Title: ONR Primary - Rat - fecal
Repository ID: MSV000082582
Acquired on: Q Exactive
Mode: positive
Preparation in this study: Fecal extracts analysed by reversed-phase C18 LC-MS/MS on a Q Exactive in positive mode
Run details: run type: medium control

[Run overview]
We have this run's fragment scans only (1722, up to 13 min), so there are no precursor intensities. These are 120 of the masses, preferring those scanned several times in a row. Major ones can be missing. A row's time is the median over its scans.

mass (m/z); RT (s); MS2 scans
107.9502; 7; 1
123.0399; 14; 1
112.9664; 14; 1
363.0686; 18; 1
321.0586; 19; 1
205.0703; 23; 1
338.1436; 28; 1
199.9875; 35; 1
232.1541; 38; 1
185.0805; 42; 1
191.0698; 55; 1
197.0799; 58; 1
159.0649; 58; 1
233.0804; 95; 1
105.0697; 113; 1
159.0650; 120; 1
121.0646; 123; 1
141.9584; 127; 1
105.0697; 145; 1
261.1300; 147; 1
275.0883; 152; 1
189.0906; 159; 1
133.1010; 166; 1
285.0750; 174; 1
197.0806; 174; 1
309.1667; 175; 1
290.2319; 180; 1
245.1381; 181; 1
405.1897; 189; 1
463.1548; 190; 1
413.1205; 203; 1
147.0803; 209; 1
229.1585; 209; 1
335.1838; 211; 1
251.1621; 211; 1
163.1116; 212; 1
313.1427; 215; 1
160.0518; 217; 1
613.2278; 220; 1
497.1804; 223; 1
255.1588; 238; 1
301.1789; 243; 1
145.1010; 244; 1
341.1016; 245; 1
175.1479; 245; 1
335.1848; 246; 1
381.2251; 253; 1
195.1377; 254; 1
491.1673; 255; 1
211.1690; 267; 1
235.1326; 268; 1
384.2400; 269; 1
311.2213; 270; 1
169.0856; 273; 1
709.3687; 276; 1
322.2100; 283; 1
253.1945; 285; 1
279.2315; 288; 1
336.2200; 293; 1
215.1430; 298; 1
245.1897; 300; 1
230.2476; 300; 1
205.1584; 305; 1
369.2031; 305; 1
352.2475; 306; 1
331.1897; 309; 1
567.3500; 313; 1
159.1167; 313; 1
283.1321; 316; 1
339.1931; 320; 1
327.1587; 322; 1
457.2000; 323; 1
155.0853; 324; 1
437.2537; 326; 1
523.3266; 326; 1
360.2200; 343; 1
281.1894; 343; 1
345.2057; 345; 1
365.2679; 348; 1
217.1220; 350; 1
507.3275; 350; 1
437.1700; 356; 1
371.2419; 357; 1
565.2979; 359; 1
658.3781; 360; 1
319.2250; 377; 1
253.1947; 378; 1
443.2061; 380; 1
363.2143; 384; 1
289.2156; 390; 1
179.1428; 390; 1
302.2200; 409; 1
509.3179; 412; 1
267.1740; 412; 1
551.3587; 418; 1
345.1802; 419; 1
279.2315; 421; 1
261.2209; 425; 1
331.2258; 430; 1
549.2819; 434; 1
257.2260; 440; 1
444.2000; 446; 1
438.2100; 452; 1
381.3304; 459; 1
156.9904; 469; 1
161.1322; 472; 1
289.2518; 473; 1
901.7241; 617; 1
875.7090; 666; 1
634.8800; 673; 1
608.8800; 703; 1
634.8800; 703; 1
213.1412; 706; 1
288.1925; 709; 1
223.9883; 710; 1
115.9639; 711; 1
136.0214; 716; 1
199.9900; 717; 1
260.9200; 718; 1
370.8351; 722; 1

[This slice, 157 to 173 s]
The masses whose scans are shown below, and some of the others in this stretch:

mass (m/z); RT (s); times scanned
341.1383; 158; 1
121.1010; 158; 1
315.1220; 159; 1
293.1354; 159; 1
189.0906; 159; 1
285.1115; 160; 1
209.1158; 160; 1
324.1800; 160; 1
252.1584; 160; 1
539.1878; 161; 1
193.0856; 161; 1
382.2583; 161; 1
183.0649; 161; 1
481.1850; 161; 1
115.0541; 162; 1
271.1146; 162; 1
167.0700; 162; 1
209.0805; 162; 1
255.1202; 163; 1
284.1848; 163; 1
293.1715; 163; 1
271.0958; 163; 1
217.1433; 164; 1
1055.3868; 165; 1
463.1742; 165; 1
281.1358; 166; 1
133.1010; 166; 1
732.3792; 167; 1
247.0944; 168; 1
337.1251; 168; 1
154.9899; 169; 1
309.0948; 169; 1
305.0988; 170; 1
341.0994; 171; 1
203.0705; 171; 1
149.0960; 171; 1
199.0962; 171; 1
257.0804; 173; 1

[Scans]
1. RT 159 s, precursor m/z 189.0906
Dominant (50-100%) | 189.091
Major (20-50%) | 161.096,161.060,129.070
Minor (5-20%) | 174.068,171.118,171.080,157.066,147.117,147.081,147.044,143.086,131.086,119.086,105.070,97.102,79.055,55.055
Ion formula C12H13O2+; adduct and structure open.
Assigned peaks: 189.091: C12H13O2+ (precursor); 174.068: C11H10O2+•; 171.080: C12H11O+; 161.096: C11H13O+; 161.060: C10H9O2+; 157.066: C11H9O+; 147.044: C9H7O2+; 143.086: C11H11+; 131.086: C10H11+; 129.070: C10H9+; 119.086: C9H11+; 105.070: C8H9+; 79.055: C6H7+; 55.055: C4H7+

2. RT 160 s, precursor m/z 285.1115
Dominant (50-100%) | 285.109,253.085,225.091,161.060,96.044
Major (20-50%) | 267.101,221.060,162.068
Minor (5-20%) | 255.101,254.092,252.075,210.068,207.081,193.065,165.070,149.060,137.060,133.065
Neutral losses: H2O to 267.101, CH4O to 253.085, C2H4O2 to 225.091. By mass alone: 165.070 C13H9+, 96.044 C5H6NO+. No confident formula. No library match.

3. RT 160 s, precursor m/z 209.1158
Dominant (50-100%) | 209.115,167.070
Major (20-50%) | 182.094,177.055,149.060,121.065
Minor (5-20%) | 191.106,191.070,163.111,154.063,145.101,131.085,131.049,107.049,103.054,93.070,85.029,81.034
Neutral losses: H2O to 191.106, C3H6 to 167.070, CH2O2 to 163.111. By mass alone: 163.111 C11H15O+, 145.101 C11H13+, 131.085 C10H11+, 121.065 C8H9O+, 107.049 C7H7O+, 103.054 C8H7+, 93.070 C7H9+, 85.029 C4H5O2+, 81.034 C5H5O+. No confident formula. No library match.

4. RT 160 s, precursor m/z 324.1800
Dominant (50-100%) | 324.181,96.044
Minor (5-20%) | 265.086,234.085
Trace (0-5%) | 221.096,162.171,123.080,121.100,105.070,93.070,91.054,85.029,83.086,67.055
Best ion formula, uncertain: C17H26NO5+.
Assigned peaks: 324.181: C17H26NO5+ (precursor); 221.096: C16H13O+; 123.080: C8H11O+; 96.044: C5H6NO+; 93.070: C7H9+; 91.054: C7H7+
Ranked candidates for C17H25NO5 [M+H]+: CCC(=O)N(CCC(O)(CC(=O)O)C1CCCC1)c1ccco1 16%; CC1(COCCCCCCOc2cccnc2C(=O)O)COC1 3%; not listed 81%

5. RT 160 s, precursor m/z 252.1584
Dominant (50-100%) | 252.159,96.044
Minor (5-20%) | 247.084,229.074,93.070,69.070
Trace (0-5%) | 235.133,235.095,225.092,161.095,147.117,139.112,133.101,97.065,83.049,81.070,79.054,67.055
Ion C14H22NO3+, likely [M+H]+ of C14H21NO3; structure open.
Assigned peaks: 252.159: C14H22NO3+ (precursor); 96.044: C5H6NO+; 93.070: C7H9+; 69.070: C5H9+

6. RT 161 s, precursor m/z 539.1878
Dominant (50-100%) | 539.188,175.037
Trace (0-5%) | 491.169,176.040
Best ion formula, uncertain: C27H32NaO10+.
Assigned peaks: 539.188: C27H32NaO10+ (precursor); 175.037: C8H8NaO3+
Ranked candidates for C27H32O10 [M+Na]+: COc1cc(C(O)C(CO)Oc2ccc(C(O)C(CO)c3ccc(O)c(OC)c3)cc2OC)ccc1O 29%; not listed 71%

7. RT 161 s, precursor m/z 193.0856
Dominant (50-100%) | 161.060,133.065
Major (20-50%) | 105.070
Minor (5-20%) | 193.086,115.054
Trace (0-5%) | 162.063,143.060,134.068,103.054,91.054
Ion formula C11H13O3+; adduct and structure open. Likely class: Phenols.
Assigned peaks: 193.086: C11H13O3+ (precursor); 161.060: C10H9O2+; 133.065: C9H9O+; 115.054: C9H7+; 105.070: C8H9+; 91.054: C7H7+

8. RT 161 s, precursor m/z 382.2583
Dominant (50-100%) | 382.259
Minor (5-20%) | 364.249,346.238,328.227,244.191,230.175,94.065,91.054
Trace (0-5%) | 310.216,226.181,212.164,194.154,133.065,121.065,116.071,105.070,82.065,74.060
Ion C21H36NO5+, likely [M+H]+ of C21H35NO5; structure open.
Assigned peaks: 382.259: C21H36NO5+ (precursor); 364.249: C21H34NO4+; 346.238: C21H32NO3+; 328.227: C21H30NO2+; 310.216: C21H28NO+; 244.191: C13H26NO3+; 230.175: C12H24NO3+; 226.181: C13H24NO2+; 212.164: C12H22NO2+; 194.154: C12H20NO+; 133.065: C9H9O+; 121.065: C8H9O+; 116.071: C5H10NO2+; 105.070: C8H9+; 94.065: C6H8N+; 91.054: C7H7+; 82.065: C5H8N+; 74.060: C3H8NO+

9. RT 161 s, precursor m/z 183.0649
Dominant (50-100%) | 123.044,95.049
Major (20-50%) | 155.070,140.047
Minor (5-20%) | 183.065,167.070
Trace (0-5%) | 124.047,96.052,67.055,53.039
Level 2: Syringaldehyde | C9H10O4 | [M+H]+ | COc1cc(C=O)cc(OC)c1O. (Benzenoids / Phenols).
Assigned peaks: 183.065: C9H11O4+ (precursor); 155.070: C8H11O3+; 140.047: C7H8O3+•; 123.044: C7H7O2+; 95.049: C6H7O+; 67.055: C5H7+; 53.039: C4H5+

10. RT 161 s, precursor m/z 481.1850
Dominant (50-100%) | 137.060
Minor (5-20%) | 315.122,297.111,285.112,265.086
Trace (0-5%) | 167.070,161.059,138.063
Best ion formula, uncertain: C27H29O8+.
Assigned peaks: 315.122: C18H19O5+; 297.111: C18H17O4+; 285.112: C17H17O4+; 265.086: C17H13O3+; 161.059: C10H9O2+; 137.060: C8H9O2+

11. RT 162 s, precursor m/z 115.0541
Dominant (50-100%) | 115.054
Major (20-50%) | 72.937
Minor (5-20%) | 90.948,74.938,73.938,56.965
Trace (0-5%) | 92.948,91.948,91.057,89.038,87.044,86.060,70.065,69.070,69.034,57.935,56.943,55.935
Ion formula C9H7+; adduct and structure open. This ion alone may not settle the call.

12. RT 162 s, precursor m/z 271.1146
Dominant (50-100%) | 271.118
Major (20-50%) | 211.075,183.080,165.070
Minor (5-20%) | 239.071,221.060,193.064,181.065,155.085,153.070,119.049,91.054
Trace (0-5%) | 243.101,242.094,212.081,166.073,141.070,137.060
Probably not a sample metabolite as such: calcium adduct ion, CaC11H23N2OS+.

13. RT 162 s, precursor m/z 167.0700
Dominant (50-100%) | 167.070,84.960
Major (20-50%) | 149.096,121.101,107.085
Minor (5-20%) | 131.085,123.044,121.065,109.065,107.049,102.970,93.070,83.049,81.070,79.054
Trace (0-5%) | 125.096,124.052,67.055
Ion formula C9H11O3+; adduct and structure open. May be an in-source fragment.

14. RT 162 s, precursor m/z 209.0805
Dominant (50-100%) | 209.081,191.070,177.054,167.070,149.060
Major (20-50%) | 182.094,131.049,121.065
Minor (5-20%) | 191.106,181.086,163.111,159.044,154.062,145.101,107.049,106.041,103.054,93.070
Ion formula C11H13O4+; adduct and structure open.
Assigned peaks: 209.081: C11H13O4+ (precursor); 191.070: C11H11O3+; 181.086: C10H13O3+; 177.054: C10H9O3+; 167.070: C9H11O3+; 159.044: C10H7O2+; 154.062: C8H10O3+•; 149.060: C9H9O2+; 131.049: C9H7O+; 121.065: C8H9O+; 107.049: C7H7O+; 106.041: C7H6O+•; 103.054: C8H7+; 93.070: C7H9+

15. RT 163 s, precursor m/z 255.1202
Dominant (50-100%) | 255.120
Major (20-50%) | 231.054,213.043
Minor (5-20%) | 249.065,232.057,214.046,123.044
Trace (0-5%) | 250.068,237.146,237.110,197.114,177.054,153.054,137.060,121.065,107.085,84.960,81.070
Reads as inorganic or metal-containing ion. A better scan would help confirm this.

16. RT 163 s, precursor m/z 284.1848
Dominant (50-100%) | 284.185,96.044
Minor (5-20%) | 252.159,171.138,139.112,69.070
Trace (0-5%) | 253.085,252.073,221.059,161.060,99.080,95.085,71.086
Best ion formula, uncertain: C15H26NO4+.
Assigned peaks: 284.185: C15H26NO4+ (precursor); 252.159: C14H22NO3+; 171.138: C10H19O2+; 139.112: C9H15O+; 96.044: C5H6NO+; 69.070: C5H9+

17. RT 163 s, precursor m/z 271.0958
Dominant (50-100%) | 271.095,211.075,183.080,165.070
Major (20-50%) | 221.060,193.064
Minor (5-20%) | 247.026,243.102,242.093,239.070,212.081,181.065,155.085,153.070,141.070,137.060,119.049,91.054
[M+H]+ of C16H14O4; a weak lead is COc1cc(C=Cc2ccc(O)c(C=O)c2)ccc1O or something close to it. Likely class: Stilbenes.
Assigned peaks: 271.095: C16H15O4+ (precursor); 243.102: C15H15O3+; 242.093: C15H14O3+•; 239.070: C15H11O3+; 221.060: C15H9O2+; 211.075: C14H11O2+; 193.064: C14H9O+; 183.080: C13H11O+; 181.065: C13H9O+; 165.070: C13H9+; 155.085: C12H11+; 153.070: C12H9+; 141.070: C11H9+; 137.060: C8H9O2+; 119.049: C8H7O+; 91.054: C7H7+
Ranked candidates for C16H14O4 [M+H]+: COc1cc(C=Cc2ccc(O)c(C=O)c2)ccc1O 12%; COc1cc(C=Cc2ccc(O)cc2)cc(C=O)c1O (in silico) 5%; not listed 83%

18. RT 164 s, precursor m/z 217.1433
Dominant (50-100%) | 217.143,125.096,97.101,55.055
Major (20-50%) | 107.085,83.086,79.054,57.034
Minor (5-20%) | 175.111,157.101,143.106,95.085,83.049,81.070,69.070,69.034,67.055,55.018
A weak lead: MG 8:0;O, C11H22O5, [M+H-H2O]+.
Assigned peaks: 217.143: C11H21O4+ (precursor); 143.106: C8H15O2+; 125.096: C8H13O+; 107.085: C8H11+; 97.101: C7H13+; 95.085: C7H11+; 83.086: C6H11+; 83.049: C5H7O+; 81.070: C6H9+; 79.054: C6H7+; 69.070: C5H9+; 69.034: C4H5O+; 67.055: C5H7+; 57.034: C3H5O+; 55.055: C4H7+; 55.018: C3H3O+

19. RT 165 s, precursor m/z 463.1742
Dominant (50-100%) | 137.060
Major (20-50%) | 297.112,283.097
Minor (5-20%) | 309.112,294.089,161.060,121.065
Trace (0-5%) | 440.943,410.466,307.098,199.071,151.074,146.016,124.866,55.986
Best ion formula, uncertain: C27H27O7+. This ion alone may not settle the call.
Assigned peaks: 309.112: C19H17O4+; 297.112: C18H17O4+; 283.097: C17H15O4+; 161.060: C10H9O2+; 151.074: C9H11O2+; 137.060: C8H9O2+; 121.065: C8H9O+

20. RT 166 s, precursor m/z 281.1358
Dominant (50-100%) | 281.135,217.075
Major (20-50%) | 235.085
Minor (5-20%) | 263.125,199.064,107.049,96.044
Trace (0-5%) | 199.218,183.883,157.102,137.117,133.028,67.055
By mass alone: 96.044 C5H6NO+. No confident formula. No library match.

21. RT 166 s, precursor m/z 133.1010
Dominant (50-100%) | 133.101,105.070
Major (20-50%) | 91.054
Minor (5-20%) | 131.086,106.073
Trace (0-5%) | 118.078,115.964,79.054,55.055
Ion formula C10H13+; adduct and structure open.
Assigned peaks: 133.101: C10H13+ (precursor); 105.070: C8H9+; 91.054: C7H7+; 79.054: C6H7+

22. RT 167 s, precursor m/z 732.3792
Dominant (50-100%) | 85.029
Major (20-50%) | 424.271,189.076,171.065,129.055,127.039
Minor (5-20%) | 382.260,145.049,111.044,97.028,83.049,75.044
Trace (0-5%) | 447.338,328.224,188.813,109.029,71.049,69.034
Best ion formula, uncertain: C35H58NO15+.
Assigned peaks: 189.076: C8H13O5+; 171.065: C8H11O4+; 145.049: C6H9O4+; 129.055: C6H9O3+; 127.039: C6H7O3+; 111.044: C6H7O2+; 97.028: C5H5O2+; 85.029: C4H5O2+; 83.049: C5H7O+; 75.044: C3H7O2+; 69.034: C4H5O+

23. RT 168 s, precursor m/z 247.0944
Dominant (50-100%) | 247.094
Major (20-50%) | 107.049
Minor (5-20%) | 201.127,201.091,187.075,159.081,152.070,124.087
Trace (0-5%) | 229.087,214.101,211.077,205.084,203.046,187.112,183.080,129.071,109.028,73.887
By mass alone: 152.070 C8H10NO2+, 124.087 C6H10N3+, 109.028 C6H5O2+, 107.049 C7H7O+. No confident formula. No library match.

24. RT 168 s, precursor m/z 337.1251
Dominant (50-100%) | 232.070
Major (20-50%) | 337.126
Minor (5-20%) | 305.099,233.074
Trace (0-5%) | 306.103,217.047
Ion C15H22NaO7+, likely [M+Na]+ of C15H22O7; structure open.
Assigned peaks: 337.126: C15H22NaO7+ (precursor); 305.099: C14H18NaO6+; 232.070: C11H13NaO4+•
Ranked candidates for C15H22O7 [M+Na]+: COc1cc(C=CCO)cc(OC)c1OC(CO)C(O)CO (in silico) 18%; not listed 82%

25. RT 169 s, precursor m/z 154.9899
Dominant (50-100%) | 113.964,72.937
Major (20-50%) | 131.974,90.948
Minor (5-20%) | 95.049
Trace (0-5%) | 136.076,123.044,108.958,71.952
Reads as inorganic or metal-containing ion.

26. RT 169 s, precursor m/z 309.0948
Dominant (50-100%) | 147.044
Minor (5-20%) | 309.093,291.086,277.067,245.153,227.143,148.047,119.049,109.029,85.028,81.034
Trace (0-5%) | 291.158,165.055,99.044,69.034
Ion formula C15H17O7+; adduct and structure open. Likely class: Cinnamic acids and derivatives.
Assigned peaks: 309.093: C15H17O7+ (precursor); 291.086: C15H15O6+; 147.044: C9H7O2+; 119.049: C8H7O+; 109.029: C6H5O2+; 85.028: C4H5O2+; 81.034: C5H5O+; 69.034: C4H5O+

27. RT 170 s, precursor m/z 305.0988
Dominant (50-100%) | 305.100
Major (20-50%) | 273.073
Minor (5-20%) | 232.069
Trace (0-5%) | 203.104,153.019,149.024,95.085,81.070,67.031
Best ion formula, uncertain: C14H18NaO6+.
Assigned peaks: 305.100: C14H18NaO6+ (precursor); 273.073: C13H14NaO5+; 203.104: C11H16NaO2+; 153.019: C7H5O4+; 95.085: C7H11+; 81.070: C6H9+

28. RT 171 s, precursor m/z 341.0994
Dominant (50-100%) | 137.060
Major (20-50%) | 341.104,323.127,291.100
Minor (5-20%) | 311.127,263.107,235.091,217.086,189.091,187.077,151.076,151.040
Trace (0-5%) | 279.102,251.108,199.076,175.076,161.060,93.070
Ion C17H18NaO6+, likely [M+Na]+ of C17H18O6; structure open. This ion alone may not settle the call.
Assigned peaks: 217.086: C13H13O3+; 189.091: C12H13O2+; 161.060: C10H9O2+; 151.076: C9H11O2+; 151.040: C8H7O3+; 137.060: C8H9O2+

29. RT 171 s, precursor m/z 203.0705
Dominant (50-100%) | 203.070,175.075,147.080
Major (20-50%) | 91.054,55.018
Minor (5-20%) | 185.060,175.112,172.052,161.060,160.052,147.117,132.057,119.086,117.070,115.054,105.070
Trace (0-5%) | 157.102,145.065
Ion formula C12H11O3+; adduct and structure open.
Assigned peaks: 203.070: C12H11O3+ (precursor); 185.060: C12H9O2+; 175.075: C11H11O2+; 172.052: C11H8O2+•; 161.060: C10H9O2+; 160.052: C10H8O2+•; 147.080: C10H11O+; 145.065: C10H9O+; 132.057: C9H8O+•; 119.086: C9H11+; 117.070: C9H9+; 115.054: C9H7+; 105.070: C8H9+; 91.054: C7H7+; 55.018: C3H3O+

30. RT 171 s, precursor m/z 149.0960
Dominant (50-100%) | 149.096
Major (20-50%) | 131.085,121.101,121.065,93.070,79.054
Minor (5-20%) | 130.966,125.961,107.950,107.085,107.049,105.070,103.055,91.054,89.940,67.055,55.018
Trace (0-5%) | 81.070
Ion formula C10H13O+; adduct and structure open.
Assigned peaks: 149.096: C10H13O+ (precursor); 131.085: C10H11+; 121.101: C9H13+; 121.065: C8H9O+; 107.085: C8H11+; 107.049: C7H7O+; 105.070: C8H9+; 103.055: C8H7+; 93.070: C7H9+; 91.054: C7H7+; 81.070: C6H9+; 79.054: C6H7+; 67.055: C5H7+; 55.018: C3H3O+
Ranked candidates for C10H14O2 [M+H-H2O]+: 4-cyclohexa-1,5-dien-1-ylbutanoic acid, O=C(O)CCCC1=CCCC=C1 4%; not listed 96%

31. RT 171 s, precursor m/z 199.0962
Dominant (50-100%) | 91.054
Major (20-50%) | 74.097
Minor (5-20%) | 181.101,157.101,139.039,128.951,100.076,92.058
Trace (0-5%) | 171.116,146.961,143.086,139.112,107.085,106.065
Ion C10H15O4+, likely [M+H]+ of C10H14O4; structure open.
Assigned peaks: 139.039: C7H7O3+; 107.085: C8H11+; 91.054: C7H7+

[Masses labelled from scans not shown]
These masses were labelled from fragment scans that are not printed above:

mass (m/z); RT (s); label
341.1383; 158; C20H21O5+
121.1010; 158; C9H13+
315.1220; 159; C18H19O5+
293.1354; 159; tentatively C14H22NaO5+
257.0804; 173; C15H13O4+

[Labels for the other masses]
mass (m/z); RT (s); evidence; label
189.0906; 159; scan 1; C12H13O2+
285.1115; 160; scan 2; unknown
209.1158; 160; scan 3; unknown
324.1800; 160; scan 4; tentatively C17H26NO5+
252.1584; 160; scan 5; probably C14H21NO3 [M+H]+
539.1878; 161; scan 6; tentatively C27H32NaO10+
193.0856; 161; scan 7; C11H13O3+
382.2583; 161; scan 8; probably C21H35NO5 [M+H]+
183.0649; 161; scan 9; putatively Syringaldehyde, C9H10O4 [M+H]+
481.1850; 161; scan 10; tentatively C27H29O8+
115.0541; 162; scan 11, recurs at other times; probably C9H7+ (perhaps background, or a peak's tail)
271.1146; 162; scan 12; probably a calcium adduct ion
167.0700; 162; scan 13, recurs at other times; probably C9H11O3+ (perhaps background, or a peak's tail)
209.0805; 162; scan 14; C11H13O4+
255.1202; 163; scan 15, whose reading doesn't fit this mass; unknown
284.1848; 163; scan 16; tentatively C15H26NO4+
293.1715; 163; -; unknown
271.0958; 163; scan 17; tentatively COc1cc(C=Cc2ccc(O)c(C=O)c2)ccc1O or an isomer, C16H14O4 [M+H]+
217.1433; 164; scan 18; tentatively MG 8:0;O, C11H22O5 [M+H-H2O]+
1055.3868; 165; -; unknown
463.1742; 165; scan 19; tentatively C27H27O7+
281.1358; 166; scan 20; unknown
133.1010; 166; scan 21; C10H13+
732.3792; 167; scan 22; tentatively C35H58NO15+
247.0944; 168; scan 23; unknown
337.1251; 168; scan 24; probably C15H22O7 [M+Na]+
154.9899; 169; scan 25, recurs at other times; probably an inorganic or metal-containing ion (perhaps background, or a peak's tail)
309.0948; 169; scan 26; C15H17O7+
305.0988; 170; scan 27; tentatively C14H18NaO6+
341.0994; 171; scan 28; probably C17H18O6 [M+Na]+
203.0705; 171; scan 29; C12H11O3+
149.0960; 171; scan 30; C10H13O+
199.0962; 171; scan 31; probably C10H14O4 [M+H]+